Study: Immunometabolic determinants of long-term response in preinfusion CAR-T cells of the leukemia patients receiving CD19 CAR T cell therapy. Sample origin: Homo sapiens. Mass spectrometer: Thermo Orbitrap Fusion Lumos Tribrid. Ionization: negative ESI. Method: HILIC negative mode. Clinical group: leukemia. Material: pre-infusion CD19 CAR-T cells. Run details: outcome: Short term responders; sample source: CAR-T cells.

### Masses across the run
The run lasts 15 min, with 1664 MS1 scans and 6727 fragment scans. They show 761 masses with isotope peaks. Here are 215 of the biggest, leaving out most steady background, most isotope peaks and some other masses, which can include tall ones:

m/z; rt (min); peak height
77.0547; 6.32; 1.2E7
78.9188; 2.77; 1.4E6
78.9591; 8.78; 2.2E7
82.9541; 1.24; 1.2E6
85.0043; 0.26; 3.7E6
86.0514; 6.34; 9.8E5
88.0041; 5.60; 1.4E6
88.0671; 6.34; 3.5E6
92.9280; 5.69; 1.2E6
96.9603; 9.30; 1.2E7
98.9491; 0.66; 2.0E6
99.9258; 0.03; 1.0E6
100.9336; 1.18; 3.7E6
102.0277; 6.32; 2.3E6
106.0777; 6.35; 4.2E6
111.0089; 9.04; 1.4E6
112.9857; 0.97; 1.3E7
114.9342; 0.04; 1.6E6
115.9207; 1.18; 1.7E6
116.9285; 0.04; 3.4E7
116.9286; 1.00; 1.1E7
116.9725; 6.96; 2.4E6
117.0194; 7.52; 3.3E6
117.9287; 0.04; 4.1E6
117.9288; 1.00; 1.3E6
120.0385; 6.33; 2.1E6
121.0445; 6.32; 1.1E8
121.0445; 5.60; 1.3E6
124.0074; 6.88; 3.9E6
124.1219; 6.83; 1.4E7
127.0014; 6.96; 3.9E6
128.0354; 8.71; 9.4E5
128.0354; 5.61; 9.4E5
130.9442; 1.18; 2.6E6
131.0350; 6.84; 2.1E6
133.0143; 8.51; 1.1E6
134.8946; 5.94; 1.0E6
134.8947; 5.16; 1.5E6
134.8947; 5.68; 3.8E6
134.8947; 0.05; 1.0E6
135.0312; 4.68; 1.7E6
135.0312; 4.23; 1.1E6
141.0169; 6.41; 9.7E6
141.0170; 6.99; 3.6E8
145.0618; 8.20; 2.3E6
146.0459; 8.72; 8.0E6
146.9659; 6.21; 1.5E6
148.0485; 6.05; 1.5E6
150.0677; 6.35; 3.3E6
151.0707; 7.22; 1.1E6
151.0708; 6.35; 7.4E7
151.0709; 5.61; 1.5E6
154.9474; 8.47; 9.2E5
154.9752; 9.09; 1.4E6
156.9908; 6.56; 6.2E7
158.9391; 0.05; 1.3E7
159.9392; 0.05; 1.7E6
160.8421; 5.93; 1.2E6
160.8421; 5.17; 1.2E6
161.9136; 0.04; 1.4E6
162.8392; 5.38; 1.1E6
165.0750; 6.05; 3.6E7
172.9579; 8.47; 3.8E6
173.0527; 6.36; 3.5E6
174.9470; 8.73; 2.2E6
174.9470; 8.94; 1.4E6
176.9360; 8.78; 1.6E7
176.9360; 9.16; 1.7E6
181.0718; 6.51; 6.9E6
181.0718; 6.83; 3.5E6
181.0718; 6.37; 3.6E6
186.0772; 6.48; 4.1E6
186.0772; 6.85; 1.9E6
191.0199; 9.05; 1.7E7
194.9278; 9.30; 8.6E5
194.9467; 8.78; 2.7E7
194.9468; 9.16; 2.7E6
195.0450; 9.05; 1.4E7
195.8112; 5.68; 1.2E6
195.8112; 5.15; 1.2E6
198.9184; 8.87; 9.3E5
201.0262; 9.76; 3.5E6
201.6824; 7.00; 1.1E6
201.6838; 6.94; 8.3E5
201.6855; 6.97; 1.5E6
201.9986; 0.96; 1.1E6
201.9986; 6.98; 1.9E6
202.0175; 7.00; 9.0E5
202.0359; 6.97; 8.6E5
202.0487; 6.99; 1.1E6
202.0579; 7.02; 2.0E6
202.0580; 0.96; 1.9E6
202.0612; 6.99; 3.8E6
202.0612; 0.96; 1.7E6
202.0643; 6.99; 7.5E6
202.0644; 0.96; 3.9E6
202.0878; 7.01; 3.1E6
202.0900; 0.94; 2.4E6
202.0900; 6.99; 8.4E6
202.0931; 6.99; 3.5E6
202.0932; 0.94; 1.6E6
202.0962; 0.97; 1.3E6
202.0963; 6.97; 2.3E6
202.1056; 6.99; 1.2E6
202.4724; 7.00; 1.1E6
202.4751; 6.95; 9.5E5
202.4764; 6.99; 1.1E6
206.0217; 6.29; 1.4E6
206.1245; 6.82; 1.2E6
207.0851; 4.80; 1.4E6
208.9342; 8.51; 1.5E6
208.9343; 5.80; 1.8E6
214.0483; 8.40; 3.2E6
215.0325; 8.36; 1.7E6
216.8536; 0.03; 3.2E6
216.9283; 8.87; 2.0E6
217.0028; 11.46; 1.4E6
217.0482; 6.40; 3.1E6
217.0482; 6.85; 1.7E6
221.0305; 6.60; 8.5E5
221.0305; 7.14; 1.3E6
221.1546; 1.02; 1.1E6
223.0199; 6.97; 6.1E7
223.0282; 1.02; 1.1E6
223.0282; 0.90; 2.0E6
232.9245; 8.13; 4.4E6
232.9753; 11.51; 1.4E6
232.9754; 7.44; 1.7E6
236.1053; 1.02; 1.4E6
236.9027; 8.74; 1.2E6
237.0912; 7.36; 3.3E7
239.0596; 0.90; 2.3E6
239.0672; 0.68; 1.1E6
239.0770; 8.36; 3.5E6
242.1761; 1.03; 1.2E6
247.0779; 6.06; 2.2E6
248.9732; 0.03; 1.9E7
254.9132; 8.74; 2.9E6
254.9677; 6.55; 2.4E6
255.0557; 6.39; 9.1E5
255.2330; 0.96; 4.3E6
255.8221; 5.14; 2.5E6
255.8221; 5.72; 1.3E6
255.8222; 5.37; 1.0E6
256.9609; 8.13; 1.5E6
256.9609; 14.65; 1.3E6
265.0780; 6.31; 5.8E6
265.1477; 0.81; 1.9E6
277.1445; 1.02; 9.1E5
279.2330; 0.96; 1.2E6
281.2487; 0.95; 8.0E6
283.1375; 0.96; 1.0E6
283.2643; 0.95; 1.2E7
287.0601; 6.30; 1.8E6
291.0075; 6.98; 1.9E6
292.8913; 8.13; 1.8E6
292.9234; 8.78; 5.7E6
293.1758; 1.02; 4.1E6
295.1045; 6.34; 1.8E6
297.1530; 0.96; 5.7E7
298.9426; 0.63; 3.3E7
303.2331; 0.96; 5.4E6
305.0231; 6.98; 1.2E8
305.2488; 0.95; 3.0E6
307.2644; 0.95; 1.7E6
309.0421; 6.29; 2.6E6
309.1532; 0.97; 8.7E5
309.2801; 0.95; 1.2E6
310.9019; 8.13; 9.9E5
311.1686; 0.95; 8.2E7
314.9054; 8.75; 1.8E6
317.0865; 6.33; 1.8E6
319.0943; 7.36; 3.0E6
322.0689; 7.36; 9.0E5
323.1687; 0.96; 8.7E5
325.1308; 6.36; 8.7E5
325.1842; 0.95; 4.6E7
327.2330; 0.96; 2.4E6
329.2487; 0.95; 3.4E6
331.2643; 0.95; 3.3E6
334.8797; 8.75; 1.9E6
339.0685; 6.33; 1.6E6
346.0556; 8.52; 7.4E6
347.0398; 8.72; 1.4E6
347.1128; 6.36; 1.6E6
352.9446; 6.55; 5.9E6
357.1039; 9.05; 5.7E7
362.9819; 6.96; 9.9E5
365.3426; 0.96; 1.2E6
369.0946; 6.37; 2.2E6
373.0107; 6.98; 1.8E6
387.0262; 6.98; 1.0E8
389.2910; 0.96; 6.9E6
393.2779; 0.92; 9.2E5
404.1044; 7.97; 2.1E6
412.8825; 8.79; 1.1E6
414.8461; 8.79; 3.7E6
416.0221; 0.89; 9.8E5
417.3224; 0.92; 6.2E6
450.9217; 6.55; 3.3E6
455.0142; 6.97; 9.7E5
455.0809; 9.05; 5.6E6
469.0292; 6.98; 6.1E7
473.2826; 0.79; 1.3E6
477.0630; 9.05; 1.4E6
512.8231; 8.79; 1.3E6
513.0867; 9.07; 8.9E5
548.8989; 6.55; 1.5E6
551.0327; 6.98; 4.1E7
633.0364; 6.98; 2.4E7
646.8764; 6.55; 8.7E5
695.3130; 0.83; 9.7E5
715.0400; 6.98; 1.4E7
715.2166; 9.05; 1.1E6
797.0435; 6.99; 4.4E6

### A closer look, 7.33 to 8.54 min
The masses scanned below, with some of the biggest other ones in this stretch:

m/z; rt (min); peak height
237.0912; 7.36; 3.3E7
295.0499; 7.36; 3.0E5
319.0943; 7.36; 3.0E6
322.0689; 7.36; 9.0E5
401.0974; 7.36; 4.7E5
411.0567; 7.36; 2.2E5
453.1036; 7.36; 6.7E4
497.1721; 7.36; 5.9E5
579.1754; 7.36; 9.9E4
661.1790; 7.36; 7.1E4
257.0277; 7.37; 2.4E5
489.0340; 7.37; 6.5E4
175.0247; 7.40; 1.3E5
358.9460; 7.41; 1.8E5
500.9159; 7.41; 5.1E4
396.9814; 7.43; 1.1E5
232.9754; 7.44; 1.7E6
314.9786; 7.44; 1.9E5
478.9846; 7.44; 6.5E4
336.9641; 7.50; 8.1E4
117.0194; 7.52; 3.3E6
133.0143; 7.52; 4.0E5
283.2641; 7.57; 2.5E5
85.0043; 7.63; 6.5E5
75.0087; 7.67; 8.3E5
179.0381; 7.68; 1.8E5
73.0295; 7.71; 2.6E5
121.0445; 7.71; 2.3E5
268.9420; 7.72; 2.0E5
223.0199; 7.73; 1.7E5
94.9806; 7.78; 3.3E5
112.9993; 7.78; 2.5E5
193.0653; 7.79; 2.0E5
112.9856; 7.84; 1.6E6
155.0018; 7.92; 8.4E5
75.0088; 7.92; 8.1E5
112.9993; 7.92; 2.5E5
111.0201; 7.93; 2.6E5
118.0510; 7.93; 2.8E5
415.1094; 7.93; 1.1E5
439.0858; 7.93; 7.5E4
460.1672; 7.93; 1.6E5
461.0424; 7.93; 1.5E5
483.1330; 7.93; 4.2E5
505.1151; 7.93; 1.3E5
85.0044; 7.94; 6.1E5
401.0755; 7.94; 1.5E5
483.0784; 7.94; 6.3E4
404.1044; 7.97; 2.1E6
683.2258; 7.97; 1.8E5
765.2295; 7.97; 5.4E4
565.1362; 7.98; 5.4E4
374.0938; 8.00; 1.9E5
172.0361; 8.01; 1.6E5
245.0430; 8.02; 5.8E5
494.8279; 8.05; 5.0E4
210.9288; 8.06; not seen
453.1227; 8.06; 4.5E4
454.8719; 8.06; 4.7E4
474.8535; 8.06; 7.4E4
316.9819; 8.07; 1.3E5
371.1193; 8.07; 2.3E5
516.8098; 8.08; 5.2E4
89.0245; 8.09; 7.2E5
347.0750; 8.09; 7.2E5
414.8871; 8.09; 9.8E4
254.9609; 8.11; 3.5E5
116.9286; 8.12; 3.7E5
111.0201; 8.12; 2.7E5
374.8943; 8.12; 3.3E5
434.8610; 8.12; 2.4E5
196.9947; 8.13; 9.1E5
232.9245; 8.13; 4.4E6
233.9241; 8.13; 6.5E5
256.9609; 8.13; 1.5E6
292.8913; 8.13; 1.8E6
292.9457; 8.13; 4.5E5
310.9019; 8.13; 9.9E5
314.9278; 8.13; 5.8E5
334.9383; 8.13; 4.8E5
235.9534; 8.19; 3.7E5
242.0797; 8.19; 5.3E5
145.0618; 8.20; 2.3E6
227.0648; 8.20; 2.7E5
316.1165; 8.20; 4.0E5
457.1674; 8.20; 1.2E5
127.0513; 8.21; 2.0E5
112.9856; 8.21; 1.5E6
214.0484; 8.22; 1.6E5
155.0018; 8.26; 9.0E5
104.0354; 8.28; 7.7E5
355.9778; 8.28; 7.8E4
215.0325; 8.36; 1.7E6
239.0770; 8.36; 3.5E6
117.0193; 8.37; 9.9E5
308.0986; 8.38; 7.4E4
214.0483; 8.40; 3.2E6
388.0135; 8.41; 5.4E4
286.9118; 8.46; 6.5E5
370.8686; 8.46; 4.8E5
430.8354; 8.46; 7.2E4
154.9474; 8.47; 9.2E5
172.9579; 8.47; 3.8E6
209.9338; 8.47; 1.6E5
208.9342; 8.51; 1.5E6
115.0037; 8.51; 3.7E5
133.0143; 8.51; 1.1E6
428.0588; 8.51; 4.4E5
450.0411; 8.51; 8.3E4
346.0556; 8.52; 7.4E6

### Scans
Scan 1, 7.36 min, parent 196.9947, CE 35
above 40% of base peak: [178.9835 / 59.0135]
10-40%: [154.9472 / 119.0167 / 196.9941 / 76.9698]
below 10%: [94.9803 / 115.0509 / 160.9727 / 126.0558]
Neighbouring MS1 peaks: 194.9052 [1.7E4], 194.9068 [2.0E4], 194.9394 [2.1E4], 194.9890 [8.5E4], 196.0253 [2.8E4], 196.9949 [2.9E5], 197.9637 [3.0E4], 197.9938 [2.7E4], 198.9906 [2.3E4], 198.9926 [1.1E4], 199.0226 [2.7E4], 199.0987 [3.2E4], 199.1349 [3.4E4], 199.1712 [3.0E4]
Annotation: Neutral losses: H2O to 178.9835, C3H6 to 154.9472. Candidate ion formulas, none certain: C5H9O4S2-, score 0.89. If right, neutral C5H10O4S2, [M-H]-. Under C5H9O4S2-: assigned ions: 178.9835 C5H7O3S2-, 154.9472 C2H3O4S2-, 119.0167 C4H7O2S-, 94.9803 CH3O3S-, 76.9698 CHO2S-, 59.0135 C2H3O2-. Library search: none.

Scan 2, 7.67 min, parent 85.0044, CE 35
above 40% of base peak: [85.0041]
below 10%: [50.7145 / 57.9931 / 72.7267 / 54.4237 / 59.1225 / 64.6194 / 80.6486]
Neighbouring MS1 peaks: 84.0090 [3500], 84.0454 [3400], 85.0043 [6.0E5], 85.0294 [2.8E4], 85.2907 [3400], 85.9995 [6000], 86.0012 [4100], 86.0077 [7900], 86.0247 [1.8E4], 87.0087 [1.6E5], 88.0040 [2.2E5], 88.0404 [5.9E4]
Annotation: The ion is C2HN2O2-. A better scan would help confirm this.

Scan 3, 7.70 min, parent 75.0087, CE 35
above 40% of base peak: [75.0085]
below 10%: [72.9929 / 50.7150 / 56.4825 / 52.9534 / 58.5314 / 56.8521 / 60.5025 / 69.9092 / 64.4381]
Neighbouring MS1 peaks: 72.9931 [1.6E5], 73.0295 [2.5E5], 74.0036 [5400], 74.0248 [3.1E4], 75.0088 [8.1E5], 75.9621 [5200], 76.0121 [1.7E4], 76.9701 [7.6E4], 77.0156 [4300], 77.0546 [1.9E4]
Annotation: C2H3O3-; most likely C2H4O3 as [M-H]-. No structure assigned.

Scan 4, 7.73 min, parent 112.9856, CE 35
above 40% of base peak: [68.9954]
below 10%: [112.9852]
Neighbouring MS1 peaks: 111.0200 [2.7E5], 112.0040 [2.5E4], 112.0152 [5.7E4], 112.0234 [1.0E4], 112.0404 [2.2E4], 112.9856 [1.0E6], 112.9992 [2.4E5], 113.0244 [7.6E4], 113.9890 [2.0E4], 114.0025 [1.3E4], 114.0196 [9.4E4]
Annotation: [M-H]- of C2HF3O2, probably Trifluoroacetic acid, O=C(O)C(F)(F)F. Class: Carboxylic acids and derivatives. A better scan would help confirm this.
Fragment ions:
68.9954 = CF3- (loss of CO2)
112.9852 = C2F3O2- (precursor)
Ranked candidates for C2HF3O2 [M-H]-:
Trifluoroacetic acid, O=C(O)C(F)(F)F 77%
something else 23%

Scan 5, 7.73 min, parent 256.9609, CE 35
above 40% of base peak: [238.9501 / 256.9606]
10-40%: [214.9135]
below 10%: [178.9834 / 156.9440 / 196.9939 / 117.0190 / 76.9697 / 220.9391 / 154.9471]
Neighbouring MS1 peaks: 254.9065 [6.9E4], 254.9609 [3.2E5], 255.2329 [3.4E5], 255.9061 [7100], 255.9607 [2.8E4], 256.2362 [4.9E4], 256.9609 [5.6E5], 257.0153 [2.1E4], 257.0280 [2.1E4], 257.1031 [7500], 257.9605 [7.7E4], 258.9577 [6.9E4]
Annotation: Likely inorganic or metal-containing ion.

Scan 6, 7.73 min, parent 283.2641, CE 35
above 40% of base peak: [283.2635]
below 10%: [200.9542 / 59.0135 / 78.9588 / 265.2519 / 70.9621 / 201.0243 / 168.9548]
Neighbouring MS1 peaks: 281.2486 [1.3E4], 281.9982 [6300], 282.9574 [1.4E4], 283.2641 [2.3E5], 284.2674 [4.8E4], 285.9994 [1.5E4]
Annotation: C18H35O2-; most likely C18H36O2 as [M-H]-. No structure assigned.

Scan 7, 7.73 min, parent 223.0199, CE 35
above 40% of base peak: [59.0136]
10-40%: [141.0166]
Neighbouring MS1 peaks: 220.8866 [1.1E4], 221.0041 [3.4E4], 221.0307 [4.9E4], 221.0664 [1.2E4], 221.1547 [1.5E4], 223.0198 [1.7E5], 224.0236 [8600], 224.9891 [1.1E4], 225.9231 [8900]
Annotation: Probably not a sample metabolite as such: salt cluster ion, C6H9O6Na2-.

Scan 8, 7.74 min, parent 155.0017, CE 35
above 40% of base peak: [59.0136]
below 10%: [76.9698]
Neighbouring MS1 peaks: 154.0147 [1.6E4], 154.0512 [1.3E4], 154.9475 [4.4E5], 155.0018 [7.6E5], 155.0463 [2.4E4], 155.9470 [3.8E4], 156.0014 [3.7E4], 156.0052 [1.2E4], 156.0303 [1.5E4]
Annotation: Ion formula probably C3H7O5S-. The call may need more than this one scan.
Fragment ions:
59.0136 = C2H3O2- (loss of CH4O3S)
Ranked candidates for C3H8O5S [M-H]-:
LLQ, O=S(=O)(O)CC(O)CO 45%
2,2-dihydroxypropane-1-sulfonic acid, CC(O)(O)CS(=O)(=O)O 3%
something else 52%

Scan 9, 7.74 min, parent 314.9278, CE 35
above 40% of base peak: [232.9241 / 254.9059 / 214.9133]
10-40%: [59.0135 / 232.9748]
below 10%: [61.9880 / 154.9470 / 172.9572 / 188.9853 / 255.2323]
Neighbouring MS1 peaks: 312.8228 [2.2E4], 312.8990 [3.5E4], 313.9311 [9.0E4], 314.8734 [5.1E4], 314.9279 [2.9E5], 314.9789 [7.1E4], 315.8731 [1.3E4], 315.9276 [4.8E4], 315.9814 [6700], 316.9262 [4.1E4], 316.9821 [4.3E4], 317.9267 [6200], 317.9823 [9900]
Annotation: Likely inorganic or metal-containing ion.

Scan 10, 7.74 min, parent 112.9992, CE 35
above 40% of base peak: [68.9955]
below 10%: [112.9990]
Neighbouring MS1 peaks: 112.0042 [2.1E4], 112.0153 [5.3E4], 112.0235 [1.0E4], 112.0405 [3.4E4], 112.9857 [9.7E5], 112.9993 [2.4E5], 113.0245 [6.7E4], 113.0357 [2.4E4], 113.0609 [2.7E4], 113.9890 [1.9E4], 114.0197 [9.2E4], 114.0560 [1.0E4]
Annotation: Ion formula probably C3HN2O3-. A better scan would help confirm this. Some main peaks are unassigned, so the spectrum may be mixed. The spectrum may be mixed.

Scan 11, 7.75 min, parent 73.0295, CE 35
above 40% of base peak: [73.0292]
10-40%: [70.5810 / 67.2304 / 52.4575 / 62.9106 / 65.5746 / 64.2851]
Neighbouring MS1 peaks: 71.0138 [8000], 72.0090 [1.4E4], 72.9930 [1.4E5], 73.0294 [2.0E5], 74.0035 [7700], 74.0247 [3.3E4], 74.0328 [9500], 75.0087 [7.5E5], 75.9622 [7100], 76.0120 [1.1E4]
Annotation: The ion is C3H5O2-. A better scan would help confirm this.

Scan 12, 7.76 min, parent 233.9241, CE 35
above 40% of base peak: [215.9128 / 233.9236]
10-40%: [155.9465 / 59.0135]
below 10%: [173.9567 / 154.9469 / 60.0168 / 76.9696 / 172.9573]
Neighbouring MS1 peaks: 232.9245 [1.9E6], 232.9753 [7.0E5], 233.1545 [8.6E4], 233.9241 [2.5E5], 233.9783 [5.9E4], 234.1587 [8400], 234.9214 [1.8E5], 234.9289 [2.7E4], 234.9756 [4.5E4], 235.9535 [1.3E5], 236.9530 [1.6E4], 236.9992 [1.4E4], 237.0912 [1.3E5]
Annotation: Likely inorganic or metal-containing ion.

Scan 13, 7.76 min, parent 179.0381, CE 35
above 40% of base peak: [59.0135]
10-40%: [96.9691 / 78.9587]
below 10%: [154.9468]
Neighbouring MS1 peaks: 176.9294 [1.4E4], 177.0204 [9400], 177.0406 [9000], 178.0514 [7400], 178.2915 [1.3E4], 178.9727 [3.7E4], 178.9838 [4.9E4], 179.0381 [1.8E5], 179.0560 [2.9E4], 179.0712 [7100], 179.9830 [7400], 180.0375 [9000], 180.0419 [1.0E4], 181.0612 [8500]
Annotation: Small ions: 59.0135 C2H3O2-. Candidate ion formulas, none certain: C6H11O4S-, score 0.84. If right, neutral C6H12O4S, [M-H]-. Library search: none.

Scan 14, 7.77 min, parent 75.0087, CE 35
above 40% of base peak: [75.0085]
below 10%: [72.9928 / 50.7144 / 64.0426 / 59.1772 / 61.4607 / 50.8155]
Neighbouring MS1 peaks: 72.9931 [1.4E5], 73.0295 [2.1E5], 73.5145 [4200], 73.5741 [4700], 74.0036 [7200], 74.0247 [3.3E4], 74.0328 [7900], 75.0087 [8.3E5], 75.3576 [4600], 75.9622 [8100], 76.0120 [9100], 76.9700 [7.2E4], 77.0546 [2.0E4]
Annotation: The ion is C2H3O3-. A better scan would help confirm this.

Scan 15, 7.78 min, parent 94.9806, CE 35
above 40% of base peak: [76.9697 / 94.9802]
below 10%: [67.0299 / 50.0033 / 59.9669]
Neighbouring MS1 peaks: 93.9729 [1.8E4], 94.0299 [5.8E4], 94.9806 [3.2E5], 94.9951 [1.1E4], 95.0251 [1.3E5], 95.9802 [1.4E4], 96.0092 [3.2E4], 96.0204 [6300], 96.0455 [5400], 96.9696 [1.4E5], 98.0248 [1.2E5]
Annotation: Likely inorganic or metal-containing ion.

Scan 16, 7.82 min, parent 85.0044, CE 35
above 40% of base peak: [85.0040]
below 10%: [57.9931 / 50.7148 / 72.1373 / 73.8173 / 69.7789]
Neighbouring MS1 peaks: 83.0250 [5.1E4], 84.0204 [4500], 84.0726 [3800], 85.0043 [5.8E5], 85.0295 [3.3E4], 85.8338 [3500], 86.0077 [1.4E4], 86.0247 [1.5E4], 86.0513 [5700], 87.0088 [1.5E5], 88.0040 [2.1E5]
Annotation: The ion is C2HN2O2-. A better scan would help confirm this.

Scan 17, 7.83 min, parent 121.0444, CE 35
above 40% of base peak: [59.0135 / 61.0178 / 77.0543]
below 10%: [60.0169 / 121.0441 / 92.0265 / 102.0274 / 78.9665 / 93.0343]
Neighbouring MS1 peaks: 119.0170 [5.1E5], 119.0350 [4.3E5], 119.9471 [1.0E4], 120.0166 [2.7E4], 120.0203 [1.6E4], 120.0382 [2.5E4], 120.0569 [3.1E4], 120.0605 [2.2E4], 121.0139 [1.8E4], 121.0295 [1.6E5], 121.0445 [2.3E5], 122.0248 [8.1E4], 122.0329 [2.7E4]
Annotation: Neutral losses: CO2 to 77.0543. No formula scored well. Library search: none.

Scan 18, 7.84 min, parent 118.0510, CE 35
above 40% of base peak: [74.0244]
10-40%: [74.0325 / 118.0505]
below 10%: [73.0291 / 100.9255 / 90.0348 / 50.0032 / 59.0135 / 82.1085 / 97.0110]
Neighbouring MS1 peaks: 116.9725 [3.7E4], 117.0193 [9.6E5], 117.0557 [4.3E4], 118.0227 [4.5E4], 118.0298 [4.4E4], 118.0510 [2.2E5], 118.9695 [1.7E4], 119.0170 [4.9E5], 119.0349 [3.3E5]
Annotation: [M-H]- of C4H9NO3, probably threonine, CC(O)C(N)C(=O)O.
Fragment ions:
50.0032 = C3N-
59.0135 = C2H3O2- acetate or sugar cross-ring ion
73.0291 = C3H5O2- (loss of CH3NO)
74.0244 = C2H4NO2- glycinate
118.0505 = C4H8NO3- (precursor)
Ranked candidates for C4H9NO3 [M-H]-:
threonine, CC(O)C(N)C(=O)O 77%
something else 23%

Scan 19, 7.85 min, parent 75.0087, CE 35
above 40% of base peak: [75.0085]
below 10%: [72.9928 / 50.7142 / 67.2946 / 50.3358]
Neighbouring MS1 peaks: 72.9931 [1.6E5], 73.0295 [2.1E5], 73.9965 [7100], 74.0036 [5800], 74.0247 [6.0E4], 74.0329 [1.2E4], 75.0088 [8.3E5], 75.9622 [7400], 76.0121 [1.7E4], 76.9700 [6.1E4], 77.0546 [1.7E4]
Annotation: The ion is C2H3O3-. A better scan would help confirm this.

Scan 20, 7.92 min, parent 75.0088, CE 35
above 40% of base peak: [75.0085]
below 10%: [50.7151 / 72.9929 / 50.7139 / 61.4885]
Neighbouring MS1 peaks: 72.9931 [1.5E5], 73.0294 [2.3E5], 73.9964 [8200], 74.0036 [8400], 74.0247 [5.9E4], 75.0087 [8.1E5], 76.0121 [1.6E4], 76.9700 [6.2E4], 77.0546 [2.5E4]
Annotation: The ion is C2H3O3-. A better scan would help confirm this.

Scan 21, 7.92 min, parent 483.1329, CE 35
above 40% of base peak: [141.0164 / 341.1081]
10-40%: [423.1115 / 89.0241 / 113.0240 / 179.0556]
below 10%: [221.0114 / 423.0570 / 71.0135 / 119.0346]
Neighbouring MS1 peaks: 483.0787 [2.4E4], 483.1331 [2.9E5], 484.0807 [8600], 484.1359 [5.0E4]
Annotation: Neutral losses: C2H4O2 to 423.1115. Small ions: 119.0346 C4H7O4-, 113.0240 C5H5O3-, 89.0241 C3H5O3-, 71.0135 C3H3O2-. No formula scored well. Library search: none.

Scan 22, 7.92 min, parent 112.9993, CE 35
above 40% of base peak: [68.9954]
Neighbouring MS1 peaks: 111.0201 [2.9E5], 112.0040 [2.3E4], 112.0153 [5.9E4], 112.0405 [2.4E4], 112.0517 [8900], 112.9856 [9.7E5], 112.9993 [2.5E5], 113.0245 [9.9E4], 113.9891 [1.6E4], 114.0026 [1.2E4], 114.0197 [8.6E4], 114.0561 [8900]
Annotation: The ion is C3HN2O3-. Some main peaks are unassigned, so the spectrum may be mixed. The spectrum may be mixed.

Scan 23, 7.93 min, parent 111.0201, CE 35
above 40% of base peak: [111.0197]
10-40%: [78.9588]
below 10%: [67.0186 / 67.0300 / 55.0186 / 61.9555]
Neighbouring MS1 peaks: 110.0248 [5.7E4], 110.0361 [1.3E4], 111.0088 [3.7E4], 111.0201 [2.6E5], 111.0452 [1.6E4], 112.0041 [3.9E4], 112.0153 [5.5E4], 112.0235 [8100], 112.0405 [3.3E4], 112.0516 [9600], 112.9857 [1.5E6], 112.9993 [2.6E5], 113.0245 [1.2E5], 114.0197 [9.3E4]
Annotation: C4H3N2O2-; most likely C4H4N2O2 as [M-H]-. No structure assigned.

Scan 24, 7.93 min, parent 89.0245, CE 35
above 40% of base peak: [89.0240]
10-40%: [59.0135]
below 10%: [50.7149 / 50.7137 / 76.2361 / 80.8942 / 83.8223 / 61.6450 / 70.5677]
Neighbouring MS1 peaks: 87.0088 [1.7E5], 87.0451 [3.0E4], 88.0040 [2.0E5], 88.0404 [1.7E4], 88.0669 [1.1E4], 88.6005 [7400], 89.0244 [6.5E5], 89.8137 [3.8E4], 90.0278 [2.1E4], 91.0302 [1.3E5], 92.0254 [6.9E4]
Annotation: The ion is C3H5O3-. A better scan would help confirm this.

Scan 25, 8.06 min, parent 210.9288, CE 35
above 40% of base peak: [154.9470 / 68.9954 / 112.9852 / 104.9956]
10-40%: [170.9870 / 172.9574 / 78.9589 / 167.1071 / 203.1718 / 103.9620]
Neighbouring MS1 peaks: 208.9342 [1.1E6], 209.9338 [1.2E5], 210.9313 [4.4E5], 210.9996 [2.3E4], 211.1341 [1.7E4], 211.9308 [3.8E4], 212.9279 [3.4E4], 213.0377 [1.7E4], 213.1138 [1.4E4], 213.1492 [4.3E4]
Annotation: Likely inorganic or metal-containing ion.

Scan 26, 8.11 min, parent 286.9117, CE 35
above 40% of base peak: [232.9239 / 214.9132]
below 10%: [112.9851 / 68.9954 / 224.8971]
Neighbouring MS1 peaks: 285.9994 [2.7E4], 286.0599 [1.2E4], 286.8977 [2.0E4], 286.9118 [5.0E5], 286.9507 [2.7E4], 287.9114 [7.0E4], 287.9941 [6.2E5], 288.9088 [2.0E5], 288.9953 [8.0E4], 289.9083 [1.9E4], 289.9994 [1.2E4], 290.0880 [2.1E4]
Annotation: Likely inorganic or metal-containing ion.

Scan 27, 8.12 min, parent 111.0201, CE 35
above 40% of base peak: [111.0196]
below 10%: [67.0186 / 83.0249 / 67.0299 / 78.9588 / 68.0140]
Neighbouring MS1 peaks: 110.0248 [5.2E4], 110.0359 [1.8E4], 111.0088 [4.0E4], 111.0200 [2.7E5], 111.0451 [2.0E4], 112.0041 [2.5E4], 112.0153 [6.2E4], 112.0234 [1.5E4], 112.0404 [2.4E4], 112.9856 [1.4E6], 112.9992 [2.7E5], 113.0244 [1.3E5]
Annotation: C4H3N2O2-; most likely C4H4N2O2 as [M-H]-. No structure assigned.
Fragment ions:
67.0299 = C3H3N2- (loss of CO2)
68.0140 = C3H2NO- (loss of HNCO)
83.0249 = C3H3N2O- (loss of CO)
111.0196 = C4H3N2O2- (precursor)

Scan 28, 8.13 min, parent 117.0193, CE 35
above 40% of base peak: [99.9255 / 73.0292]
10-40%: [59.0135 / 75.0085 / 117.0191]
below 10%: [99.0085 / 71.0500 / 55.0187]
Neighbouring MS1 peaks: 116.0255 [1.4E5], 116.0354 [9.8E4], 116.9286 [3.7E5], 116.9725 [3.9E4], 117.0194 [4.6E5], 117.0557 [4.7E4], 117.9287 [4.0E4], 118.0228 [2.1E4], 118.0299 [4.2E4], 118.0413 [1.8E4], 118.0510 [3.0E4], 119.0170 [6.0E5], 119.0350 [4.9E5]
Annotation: [M-H]- of C4H6O4; best candidate, uncertain: Succinic acid, O=C(O)CCC(=O)O. The spectrum may be mixed.

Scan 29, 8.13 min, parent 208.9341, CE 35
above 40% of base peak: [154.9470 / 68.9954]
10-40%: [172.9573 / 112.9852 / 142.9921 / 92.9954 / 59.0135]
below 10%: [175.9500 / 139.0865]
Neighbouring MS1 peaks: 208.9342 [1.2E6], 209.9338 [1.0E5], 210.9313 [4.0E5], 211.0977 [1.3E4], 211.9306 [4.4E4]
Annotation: Neutral losses: HCl to 172.9573. No formula scored well. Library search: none.

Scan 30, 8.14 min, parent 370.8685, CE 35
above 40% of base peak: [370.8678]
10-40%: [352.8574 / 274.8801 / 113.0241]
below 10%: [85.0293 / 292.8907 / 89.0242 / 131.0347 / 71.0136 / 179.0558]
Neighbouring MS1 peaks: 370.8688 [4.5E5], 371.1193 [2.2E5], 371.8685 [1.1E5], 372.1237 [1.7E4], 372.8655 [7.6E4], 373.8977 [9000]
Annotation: Neutral losses: H2O to 352.8574. Small ions: 131.0347 C5H7O4-, 113.0241 C5H5O3-, 89.0242 C3H5O3-, 85.0293 C4H5O2-, 71.0136 C3H3O2-. Often a marker: 113.0241 (hexuronic acid or hexose fragment), 89.0242 (lactate); isomers are possible. No formula scored well. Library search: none.

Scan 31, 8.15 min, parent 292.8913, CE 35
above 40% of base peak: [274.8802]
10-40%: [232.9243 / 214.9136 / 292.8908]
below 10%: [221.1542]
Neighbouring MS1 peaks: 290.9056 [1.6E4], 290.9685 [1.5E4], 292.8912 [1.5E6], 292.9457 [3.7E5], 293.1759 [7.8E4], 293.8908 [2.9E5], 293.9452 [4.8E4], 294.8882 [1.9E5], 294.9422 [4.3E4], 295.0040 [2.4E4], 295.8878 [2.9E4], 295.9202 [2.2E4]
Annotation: Likely inorganic or metal-containing ion.

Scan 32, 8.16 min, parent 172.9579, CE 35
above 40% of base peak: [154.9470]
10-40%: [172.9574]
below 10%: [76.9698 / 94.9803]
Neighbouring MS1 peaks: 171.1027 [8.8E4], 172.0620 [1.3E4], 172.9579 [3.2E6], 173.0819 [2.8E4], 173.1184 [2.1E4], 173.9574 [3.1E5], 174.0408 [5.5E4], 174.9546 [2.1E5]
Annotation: Likely inorganic or metal-containing ion.

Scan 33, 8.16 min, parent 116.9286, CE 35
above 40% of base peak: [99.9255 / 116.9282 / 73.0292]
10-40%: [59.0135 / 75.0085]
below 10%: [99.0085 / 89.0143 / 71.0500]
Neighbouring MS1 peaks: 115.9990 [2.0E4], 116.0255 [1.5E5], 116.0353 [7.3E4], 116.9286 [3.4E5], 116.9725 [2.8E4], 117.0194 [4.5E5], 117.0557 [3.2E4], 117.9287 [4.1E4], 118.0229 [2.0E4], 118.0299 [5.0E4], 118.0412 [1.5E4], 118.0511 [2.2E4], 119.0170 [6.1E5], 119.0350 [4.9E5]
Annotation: Likely inorganic or metal-containing ion. A better scan would help confirm this. The spectrum may be mixed.

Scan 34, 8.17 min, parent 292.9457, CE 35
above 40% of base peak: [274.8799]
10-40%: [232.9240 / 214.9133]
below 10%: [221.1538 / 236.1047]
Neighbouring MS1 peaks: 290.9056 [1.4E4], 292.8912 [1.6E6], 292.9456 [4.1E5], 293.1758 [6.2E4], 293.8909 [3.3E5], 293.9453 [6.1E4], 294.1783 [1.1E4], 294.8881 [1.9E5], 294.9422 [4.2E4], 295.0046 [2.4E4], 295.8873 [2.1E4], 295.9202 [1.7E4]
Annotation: Likely inorganic or metal-containing ion. A better scan would help confirm this. The spectrum may be mixed.

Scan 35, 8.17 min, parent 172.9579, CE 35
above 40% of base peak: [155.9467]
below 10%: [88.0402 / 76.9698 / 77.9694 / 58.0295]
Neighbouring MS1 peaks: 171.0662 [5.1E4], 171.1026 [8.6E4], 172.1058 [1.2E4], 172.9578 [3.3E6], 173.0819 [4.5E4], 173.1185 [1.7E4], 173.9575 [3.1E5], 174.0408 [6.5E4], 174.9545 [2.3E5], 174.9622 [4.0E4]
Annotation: Likely inorganic or metal-containing ion. A better scan would help confirm this.

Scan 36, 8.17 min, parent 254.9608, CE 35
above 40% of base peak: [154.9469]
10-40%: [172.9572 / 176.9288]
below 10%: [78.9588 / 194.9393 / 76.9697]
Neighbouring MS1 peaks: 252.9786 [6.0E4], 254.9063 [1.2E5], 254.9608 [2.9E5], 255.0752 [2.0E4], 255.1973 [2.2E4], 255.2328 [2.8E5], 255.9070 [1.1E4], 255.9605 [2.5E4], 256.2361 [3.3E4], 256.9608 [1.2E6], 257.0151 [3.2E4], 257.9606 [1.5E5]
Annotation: Likely inorganic or metal-containing ion. The spectrum may be mixed.

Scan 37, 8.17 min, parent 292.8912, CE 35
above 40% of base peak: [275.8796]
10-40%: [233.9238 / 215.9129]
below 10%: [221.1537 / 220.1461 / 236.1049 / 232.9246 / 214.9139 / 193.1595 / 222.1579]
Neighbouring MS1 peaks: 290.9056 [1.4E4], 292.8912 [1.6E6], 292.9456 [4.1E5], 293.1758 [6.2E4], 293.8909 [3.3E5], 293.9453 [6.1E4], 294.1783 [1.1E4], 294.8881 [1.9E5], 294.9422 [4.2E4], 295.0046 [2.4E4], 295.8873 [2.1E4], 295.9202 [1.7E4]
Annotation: Likely inorganic or metal-containing ion.

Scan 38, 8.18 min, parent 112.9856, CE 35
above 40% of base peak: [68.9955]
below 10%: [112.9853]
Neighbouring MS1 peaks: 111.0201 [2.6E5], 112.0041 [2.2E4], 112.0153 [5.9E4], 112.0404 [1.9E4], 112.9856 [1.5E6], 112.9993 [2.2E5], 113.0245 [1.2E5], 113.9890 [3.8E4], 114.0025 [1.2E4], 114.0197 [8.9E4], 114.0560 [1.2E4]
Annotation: [M-H]- of C2HF3O2, probably Trifluoroacetic acid, O=C(O)C(F)(F)F. Class: Carboxylic acids and derivatives.
Fragment ions:
68.9955 = CF3- (loss of CO2)
112.9853 = C2F3O2- (precursor)
Ranked candidates for C2HF3O2 [M-H]-:
Trifluoroacetic acid, O=C(O)C(F)(F)F 82%
something else 18%

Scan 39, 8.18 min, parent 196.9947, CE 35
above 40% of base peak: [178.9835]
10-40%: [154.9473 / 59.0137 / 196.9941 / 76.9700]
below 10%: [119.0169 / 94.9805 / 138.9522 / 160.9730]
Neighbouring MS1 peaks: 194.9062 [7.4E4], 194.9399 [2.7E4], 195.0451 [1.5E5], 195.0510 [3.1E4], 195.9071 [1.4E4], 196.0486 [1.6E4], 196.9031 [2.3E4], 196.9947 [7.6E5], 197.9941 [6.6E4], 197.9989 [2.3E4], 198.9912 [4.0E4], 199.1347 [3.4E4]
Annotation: Likely inorganic or metal-containing ion.

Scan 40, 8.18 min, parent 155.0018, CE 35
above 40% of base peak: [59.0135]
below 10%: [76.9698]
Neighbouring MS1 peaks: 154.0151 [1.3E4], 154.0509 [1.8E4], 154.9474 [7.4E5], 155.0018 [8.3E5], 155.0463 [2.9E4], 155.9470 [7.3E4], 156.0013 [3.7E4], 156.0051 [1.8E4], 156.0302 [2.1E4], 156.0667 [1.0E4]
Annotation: Ion formula probably C3H7O5S-. The call may need more than this one scan. The spectrum may be mixed.
Fragment ions:
59.0135 = C2H3O2- (loss of CH4O3S)
Ranked candidates for C3H8O5S [M-H]-:
LLQ, O=S(=O)(O)CC(O)CO 45%
2,2-dihydroxypropane-1-sulfonic acid, CC(O)(O)CS(=O)(=O)O 3%
something else 52%

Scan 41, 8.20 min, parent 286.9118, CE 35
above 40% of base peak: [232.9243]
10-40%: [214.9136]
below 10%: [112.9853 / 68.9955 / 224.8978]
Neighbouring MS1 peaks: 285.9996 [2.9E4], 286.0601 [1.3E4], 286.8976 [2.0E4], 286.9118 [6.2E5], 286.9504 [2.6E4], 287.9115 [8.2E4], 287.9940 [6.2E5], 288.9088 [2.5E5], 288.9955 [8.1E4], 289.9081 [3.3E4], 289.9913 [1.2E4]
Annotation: Likely inorganic or metal-containing ion.

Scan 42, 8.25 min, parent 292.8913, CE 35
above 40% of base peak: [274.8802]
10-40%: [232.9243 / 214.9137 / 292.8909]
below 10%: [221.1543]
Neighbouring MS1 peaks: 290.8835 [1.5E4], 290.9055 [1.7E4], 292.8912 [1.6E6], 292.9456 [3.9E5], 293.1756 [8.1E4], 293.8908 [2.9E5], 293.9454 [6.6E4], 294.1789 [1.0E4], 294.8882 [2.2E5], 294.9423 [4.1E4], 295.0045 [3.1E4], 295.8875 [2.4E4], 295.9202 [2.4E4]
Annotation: Likely inorganic or metal-containing ion.

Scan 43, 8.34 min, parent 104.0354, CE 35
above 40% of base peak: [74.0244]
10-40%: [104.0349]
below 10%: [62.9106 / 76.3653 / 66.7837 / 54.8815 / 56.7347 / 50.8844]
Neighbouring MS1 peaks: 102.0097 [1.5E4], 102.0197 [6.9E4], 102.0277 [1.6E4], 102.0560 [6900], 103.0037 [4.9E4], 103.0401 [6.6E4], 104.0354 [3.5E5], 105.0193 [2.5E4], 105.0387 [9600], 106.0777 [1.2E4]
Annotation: C3H6NO3-; most likely C3H7NO3 as [M-H]-. No structure assigned. A better scan would help confirm this.
Fragment ions:
74.0244 = C2H4NO2- (loss of CH2O)
104.0349 = C3H6NO3- (precursor)
Ranked candidates for C3H7NO3 [M-H]-:
SERINE, NC(CO)C(=O)O 37%
something else 63%

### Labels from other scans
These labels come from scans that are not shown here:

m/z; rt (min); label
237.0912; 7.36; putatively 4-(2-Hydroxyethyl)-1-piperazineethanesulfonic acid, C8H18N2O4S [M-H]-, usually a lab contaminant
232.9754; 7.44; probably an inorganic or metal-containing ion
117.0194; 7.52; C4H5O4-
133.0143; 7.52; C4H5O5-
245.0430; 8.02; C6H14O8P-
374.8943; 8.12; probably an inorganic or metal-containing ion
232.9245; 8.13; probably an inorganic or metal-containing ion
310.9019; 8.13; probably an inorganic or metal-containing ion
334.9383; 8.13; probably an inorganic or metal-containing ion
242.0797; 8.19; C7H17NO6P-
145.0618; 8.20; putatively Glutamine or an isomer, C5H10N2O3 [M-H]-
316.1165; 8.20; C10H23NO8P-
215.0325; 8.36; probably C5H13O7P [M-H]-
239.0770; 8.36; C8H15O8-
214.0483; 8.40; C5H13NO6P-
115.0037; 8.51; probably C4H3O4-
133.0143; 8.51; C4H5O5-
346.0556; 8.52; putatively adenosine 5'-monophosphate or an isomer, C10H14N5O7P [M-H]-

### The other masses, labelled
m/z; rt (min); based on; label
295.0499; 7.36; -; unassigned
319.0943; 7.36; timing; probably [M-H+CH3COONa]- of the molecule that gives 237.0912 (C8H18N2O4S), usually a lab contaminant
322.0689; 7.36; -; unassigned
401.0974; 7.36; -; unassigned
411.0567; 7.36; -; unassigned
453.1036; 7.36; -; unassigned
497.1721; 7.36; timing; probably [2M+Na-2H]- of the molecule that gives 237.0912 (C8H18N2O4S), usually a lab contaminant
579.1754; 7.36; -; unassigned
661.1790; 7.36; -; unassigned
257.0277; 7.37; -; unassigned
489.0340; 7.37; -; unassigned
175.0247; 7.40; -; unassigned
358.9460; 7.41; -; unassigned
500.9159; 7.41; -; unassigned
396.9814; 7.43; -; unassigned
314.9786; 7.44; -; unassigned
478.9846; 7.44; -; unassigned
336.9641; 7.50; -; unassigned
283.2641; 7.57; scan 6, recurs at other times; probably C18H36O2 [M-H]- (perhaps background, or a peak's tail)
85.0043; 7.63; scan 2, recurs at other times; probably C2HN2O2- (perhaps background, or a peak's tail)
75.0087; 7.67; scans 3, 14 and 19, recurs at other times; probably C2H4O3 [M-H]- (perhaps background, or a peak's tail)
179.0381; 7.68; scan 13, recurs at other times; unassigned (perhaps background, or a peak's tail)
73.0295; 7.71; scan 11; probably C3H5O2-
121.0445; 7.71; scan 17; unassigned
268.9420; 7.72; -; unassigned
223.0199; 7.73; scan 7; probably a salt cluster ion
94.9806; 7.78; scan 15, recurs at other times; probably an inorganic or metal-containing ion (perhaps background, or a peak's tail)
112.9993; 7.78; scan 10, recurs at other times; tentatively C3HN2O3- (the spectrum may be mixed) (perhaps background, or a peak's tail)
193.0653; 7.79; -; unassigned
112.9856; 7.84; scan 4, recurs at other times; likely Trifluoroacetic acid, C2HF3O2 [M-H]-, usually a lab contaminant (perhaps background, or a peak's tail)
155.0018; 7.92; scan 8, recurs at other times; tentatively C3H7O5S- (perhaps background, or a peak's tail)
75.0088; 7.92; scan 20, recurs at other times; probably C2H3O3- (perhaps background, or a peak's tail)
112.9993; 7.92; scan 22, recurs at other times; probably C3HN2O3- (the spectrum may be mixed) (perhaps background, or a peak's tail)
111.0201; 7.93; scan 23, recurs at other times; probably C4H4N2O2 [M-H]- (perhaps background, or a peak's tail)
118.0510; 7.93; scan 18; likely threonine, C4H9NO3 [M-H]-
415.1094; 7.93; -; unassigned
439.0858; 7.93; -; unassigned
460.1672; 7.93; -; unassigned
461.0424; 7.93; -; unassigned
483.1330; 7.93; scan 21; unassigned
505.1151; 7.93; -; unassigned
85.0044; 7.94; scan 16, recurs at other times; probably C2HN2O2- (perhaps background, or a peak's tail)
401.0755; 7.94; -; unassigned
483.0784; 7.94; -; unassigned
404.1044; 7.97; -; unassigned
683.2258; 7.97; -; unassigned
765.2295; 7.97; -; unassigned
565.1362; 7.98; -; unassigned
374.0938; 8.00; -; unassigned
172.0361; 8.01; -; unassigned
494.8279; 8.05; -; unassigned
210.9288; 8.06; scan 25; probably an inorganic or metal-containing ion (not in the survey scan, so doubtful)
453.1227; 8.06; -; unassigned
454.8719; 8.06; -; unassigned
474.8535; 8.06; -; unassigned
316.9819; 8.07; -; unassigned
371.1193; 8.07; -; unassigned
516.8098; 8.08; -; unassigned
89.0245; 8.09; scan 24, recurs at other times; probably C3H5O3- (perhaps background, or a peak's tail)
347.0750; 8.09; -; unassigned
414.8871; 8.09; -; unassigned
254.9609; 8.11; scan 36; probably an inorganic or metal-containing ion
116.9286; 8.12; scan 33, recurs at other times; probably an inorganic or metal-containing ion (perhaps background, or a peak's tail)
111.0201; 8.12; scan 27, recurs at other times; probably C4H4N2O2 [M-H]- (perhaps background, or a peak's tail)
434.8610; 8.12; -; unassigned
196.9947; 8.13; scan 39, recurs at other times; probably an inorganic or metal-containing ion (perhaps background, or a peak's tail)
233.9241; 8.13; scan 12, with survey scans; probably an isotope peak of 232.9245
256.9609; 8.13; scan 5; probably an inorganic or metal-containing ion
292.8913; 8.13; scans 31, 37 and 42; probably an inorganic or metal-containing ion
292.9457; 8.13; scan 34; probably an inorganic or metal-containing ion
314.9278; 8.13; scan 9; probably an inorganic or metal-containing ion
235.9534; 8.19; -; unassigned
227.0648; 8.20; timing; probably [M-H+CH3COONa]- of the molecule that gives 145.0618 (putatively Glutamine or an isomer)
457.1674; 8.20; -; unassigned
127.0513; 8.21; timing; probably [M-H-H2O]- of the molecule that gives 145.0618 (putatively Glutamine or an isomer)
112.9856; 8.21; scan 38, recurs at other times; likely Trifluoroacetic acid, C2HF3O2 [M-H]-, usually a lab contaminant (perhaps background, or a peak's tail)
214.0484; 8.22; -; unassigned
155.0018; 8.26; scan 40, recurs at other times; tentatively C3H7O5S- (the spectrum may be mixed) (perhaps background, or a peak's tail)
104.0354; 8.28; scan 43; probably C3H7NO3 [M-H]-
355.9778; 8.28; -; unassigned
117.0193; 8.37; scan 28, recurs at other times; tentatively Succinic acid, C4H6O4 [M-H]- (the spectrum may be mixed) (perhaps background, or a peak's tail)
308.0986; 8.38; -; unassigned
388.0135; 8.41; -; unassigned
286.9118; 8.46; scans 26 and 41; probably an inorganic or metal-containing ion
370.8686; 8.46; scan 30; unassigned
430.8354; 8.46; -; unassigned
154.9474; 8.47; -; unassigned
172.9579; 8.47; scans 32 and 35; probably an inorganic or metal-containing ion
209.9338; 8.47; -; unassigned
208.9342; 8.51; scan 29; unassigned
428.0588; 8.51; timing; probably [M-H+CH3COONa]- of the molecule that gives 346.0556 (putatively adenosine 5'-monophosphate or an isomer)
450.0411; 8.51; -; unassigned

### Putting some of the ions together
- At 7.36 min, 3 masses probably come from one molecule, putatively 4-(2-Hydroxyethyl)-1-piperazineethanesulfonic acid (C8H18N2O4S), usually a lab contaminant: 237.0912 [M-H]-, 319.0943 [M-H+CH3COONa]- and 497.1721 [2M+Na-2H]-.
- At 8.20 min, 3 masses probably come from one molecule, putatively Glutamine or an isomer (C5H10N2O3): 145.0618 [M-H]-, 227.0648 [M-H+CH3COONa]- and 127.0513 [M-H-H2O]-.
- At 8.52 min, 2 masses probably come from one molecule, putatively adenosine 5'-monophosphate or an isomer (C10H14N5O7P): 346.0556 [M-H]- and 428.0588 [M-H+CH3COONa]-.